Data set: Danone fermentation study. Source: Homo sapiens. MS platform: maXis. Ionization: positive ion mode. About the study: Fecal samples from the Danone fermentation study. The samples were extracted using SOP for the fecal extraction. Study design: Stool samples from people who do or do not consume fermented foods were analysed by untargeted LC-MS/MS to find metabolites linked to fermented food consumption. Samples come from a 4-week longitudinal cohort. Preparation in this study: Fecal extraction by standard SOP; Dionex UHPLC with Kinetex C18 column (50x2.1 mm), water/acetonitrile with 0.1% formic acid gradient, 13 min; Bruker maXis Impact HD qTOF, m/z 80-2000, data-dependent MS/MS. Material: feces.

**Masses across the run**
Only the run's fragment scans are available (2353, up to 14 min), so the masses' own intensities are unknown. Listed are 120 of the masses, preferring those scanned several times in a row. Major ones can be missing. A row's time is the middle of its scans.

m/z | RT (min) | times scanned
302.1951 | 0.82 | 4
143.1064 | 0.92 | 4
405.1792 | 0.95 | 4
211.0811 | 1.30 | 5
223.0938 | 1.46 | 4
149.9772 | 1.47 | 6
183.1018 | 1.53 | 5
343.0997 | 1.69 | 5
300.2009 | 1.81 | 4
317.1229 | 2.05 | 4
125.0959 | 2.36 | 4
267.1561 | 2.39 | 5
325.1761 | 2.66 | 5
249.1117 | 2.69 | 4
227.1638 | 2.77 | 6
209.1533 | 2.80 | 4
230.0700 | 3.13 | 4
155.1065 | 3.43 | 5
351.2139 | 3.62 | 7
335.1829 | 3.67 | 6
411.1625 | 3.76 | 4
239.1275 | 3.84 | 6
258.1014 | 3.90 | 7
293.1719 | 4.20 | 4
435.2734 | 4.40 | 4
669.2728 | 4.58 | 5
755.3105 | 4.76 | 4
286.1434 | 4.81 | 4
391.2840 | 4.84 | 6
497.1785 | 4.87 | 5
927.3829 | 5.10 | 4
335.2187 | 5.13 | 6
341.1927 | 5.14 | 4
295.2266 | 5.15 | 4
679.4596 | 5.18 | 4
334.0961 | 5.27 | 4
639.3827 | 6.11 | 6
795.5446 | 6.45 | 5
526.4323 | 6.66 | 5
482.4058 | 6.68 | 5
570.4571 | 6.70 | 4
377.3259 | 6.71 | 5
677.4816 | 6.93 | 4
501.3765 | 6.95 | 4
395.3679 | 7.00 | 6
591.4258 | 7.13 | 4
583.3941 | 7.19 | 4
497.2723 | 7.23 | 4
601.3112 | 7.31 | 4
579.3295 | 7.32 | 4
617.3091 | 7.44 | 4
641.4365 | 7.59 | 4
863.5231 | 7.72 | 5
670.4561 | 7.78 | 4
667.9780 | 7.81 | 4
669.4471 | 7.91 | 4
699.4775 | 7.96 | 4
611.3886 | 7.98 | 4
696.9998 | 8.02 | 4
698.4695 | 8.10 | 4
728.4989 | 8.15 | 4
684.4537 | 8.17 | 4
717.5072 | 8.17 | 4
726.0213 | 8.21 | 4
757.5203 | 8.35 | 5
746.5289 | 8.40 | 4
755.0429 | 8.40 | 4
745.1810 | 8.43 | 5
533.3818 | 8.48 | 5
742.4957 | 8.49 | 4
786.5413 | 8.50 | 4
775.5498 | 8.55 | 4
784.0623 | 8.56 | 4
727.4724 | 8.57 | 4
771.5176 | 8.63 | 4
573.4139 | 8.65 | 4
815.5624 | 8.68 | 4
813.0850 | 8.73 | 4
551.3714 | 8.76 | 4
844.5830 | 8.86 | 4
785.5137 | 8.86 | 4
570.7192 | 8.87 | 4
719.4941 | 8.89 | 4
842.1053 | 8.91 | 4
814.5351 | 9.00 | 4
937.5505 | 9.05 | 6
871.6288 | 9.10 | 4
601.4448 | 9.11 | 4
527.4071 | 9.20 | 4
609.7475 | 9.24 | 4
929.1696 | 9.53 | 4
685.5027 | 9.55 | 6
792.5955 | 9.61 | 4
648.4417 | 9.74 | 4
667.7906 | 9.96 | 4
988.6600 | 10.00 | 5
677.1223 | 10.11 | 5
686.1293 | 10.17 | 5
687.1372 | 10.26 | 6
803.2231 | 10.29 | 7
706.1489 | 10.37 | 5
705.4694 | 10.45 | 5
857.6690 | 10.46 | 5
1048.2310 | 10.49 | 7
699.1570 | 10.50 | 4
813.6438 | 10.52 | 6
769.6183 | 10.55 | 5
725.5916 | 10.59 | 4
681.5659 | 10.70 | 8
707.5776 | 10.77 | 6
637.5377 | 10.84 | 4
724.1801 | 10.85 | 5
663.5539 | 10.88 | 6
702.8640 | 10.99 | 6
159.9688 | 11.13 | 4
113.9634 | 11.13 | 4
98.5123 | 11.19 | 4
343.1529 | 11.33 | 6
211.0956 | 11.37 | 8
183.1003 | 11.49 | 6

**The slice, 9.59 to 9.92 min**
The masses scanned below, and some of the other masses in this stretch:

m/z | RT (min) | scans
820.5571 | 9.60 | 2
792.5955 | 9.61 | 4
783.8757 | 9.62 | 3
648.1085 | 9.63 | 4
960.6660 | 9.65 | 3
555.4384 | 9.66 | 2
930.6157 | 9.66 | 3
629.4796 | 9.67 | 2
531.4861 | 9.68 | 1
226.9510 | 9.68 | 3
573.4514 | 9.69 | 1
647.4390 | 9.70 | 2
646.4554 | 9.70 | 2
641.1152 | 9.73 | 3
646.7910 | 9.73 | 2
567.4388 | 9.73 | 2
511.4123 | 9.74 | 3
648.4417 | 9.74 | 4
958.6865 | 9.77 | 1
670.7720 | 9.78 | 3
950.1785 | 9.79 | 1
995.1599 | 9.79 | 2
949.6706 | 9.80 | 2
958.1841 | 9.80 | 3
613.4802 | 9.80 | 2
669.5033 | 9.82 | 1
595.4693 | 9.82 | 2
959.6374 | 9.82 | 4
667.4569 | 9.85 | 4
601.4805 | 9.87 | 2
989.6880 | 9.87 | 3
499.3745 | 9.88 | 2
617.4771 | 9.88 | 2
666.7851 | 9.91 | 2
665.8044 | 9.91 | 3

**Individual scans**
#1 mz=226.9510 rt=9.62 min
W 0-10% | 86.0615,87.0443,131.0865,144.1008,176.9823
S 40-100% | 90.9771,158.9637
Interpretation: Reads as salt cluster ion.

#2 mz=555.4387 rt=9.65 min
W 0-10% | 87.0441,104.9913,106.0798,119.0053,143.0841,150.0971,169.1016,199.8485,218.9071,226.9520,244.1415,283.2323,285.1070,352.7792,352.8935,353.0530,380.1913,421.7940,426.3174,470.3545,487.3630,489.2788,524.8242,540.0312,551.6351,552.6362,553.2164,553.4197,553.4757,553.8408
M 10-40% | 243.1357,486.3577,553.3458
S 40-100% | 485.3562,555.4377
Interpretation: Tentative composition C36H59O4+. A better scan would help confirm this.

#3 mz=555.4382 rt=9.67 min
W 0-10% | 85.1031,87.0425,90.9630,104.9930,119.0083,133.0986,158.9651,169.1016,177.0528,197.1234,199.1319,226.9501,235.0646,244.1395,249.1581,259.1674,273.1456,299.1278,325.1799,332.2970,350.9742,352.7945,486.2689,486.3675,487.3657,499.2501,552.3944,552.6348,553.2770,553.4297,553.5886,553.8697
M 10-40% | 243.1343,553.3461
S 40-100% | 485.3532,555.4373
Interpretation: Tentative composition C36H59O4+. A better scan would help confirm this. Some main peaks are unassigned, so the spectrum may be mixed.

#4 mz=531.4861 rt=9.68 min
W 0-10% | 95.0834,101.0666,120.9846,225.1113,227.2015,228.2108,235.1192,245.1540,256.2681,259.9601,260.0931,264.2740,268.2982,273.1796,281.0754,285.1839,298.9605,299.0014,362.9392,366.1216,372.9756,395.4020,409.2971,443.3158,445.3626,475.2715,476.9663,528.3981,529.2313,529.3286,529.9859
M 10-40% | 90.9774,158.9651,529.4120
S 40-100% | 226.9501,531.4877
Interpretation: Ion formula C32H64N2NaO2+; adduct and structure open. Another ion of the same compound would help confirm this.

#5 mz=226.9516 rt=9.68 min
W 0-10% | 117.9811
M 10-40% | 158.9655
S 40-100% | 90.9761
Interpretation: Reads as salt cluster ion.

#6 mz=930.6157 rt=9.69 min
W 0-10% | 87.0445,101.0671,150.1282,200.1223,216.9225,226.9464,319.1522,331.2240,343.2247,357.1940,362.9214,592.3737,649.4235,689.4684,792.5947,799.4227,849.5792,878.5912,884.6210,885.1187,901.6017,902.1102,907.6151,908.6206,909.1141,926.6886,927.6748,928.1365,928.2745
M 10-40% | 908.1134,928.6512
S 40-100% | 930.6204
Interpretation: Low-mass fragments fit 150.1282 C10H16N+, 87.0445 C4H7O2+.

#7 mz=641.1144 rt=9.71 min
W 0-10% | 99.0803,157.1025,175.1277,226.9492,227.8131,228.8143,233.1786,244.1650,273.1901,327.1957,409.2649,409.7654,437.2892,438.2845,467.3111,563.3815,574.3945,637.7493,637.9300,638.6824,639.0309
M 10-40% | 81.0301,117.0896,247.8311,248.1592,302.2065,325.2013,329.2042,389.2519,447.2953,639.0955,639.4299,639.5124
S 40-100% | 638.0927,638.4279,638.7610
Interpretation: Tentative composition C30H25O16+. A better scan would help confirm this. Some main peaks are unassigned, so the spectrum may be mixed.

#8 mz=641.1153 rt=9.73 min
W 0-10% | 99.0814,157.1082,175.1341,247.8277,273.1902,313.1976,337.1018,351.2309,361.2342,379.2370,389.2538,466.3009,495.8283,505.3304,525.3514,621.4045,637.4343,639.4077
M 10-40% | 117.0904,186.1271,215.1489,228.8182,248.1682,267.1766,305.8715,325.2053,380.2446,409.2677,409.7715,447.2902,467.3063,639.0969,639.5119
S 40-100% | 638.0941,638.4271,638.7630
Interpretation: Tentative composition C30H25O16+. A better scan would help confirm this. Some main peaks are unassigned, so the spectrum may be mixed.

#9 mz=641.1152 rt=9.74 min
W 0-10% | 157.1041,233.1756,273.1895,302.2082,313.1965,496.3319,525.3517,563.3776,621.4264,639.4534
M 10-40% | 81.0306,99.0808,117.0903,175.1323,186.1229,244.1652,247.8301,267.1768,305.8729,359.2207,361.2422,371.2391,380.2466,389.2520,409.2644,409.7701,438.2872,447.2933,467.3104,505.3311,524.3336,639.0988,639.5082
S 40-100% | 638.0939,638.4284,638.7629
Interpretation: Tentative composition C30H25O16+. A better scan would help confirm this. Some main peaks are unassigned, so the spectrum may be mixed.

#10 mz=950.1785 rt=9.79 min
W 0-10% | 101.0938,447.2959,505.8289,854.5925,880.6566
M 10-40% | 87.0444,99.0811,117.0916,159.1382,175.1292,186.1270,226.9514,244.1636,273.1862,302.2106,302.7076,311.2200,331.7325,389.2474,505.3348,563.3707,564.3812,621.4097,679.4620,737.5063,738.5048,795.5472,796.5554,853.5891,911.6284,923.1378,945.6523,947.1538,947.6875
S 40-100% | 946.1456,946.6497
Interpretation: Low-mass fragments fit 159.1382 C9H19O2+, 117.0916 C6H13O2+, 99.0811 C6H11O+, 87.0444 C4H7O2+.

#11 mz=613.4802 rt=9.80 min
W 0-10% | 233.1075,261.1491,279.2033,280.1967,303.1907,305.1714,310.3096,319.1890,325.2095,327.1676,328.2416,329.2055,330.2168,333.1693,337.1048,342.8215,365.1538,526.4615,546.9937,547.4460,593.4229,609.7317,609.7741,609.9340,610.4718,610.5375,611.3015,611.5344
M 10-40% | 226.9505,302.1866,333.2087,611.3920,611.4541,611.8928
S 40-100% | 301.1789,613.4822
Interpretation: Tentative composition C39H65O5+. A better scan would help confirm this.
Assigned peaks:
- 261.1491: C16H21O3+
- 301.1789: C19H25O3+
- 302.1866: C19H26O3+•
- 319.1890: C19H27O4+
- 330.2168: C21H30O3+•
- 333.1693: C19H25O5+
- 613.4822: C39H65O5+ (precursor)

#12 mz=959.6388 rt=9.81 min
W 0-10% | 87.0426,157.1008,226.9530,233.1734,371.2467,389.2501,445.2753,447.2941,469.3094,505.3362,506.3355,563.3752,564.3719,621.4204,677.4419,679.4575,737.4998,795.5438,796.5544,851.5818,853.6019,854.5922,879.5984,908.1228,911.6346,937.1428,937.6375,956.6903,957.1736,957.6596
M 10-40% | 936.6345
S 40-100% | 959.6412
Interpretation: Losses from the precursor: CH4S to 911.6346. Low-mass fragments fit 157.1008 C12H13+.

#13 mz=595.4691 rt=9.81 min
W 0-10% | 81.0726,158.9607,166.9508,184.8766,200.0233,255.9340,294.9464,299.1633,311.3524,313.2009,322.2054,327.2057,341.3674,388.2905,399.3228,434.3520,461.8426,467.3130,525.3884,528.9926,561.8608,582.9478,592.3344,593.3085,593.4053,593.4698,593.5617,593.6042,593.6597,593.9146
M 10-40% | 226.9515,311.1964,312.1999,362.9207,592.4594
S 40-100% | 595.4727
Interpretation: Tentative composition C39H63O4+. A better scan would help confirm this.

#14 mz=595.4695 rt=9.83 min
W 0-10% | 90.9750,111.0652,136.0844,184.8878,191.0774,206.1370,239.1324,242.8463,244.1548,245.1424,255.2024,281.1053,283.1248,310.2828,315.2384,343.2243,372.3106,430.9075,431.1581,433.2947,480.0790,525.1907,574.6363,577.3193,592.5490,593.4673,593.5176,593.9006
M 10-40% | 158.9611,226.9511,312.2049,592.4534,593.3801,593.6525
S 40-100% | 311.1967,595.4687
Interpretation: Tentative composition C39H63O4+. A better scan would help confirm this. Some main peaks are unassigned, so the spectrum may be mixed.

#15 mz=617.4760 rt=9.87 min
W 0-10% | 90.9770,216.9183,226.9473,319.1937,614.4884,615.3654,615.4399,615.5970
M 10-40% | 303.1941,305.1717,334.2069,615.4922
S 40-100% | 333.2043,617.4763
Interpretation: Tentative composition C38H65O6+.
Assigned peaks:
- 303.1941: C19H27O3+
- 333.2043: C20H29O4+
- 617.4763: C38H65O6+ (precursor)

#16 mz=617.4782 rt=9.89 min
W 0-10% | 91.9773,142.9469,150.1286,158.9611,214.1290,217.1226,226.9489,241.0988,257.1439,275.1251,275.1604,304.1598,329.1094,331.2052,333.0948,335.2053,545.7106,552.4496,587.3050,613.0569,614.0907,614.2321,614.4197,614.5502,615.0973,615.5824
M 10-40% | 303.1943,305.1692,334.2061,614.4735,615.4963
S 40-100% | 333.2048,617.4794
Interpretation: Tentative composition C38H65O6+.
Assigned peaks:
- 303.1943: C19H27O3+
- 331.2052: C24H27O+
- 333.2048: C20H29O4+
- 617.4794: C38H65O6+ (precursor)

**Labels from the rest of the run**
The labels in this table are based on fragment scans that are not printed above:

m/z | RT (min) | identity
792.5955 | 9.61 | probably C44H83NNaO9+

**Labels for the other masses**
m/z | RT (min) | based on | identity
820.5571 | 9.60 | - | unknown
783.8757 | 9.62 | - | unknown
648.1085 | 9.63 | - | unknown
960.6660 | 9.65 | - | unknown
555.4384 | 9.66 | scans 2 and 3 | tentatively C36H59O4+
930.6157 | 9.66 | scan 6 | unknown
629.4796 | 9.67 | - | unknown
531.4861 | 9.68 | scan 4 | probably C32H64N2NaO2+
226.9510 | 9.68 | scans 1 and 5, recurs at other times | probably a salt cluster ion (perhaps background, or a peak's tail)
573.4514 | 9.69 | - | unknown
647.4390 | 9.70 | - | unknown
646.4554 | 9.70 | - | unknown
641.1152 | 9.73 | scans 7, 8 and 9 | tentatively C30H25O16+ (the spectrum may be mixed)
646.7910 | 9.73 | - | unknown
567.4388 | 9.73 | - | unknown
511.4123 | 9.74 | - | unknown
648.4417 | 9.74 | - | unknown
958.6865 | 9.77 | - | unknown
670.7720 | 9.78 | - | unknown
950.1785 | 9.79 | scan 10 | unknown
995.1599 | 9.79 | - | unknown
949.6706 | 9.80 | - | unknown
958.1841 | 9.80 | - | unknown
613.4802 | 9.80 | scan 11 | tentatively C39H65O5+
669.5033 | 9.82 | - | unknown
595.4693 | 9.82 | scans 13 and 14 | tentatively C39H63O4+
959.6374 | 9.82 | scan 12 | unknown
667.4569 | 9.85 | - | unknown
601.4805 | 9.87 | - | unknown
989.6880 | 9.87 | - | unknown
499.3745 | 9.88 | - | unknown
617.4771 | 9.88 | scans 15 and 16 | tentatively C38H65O6+
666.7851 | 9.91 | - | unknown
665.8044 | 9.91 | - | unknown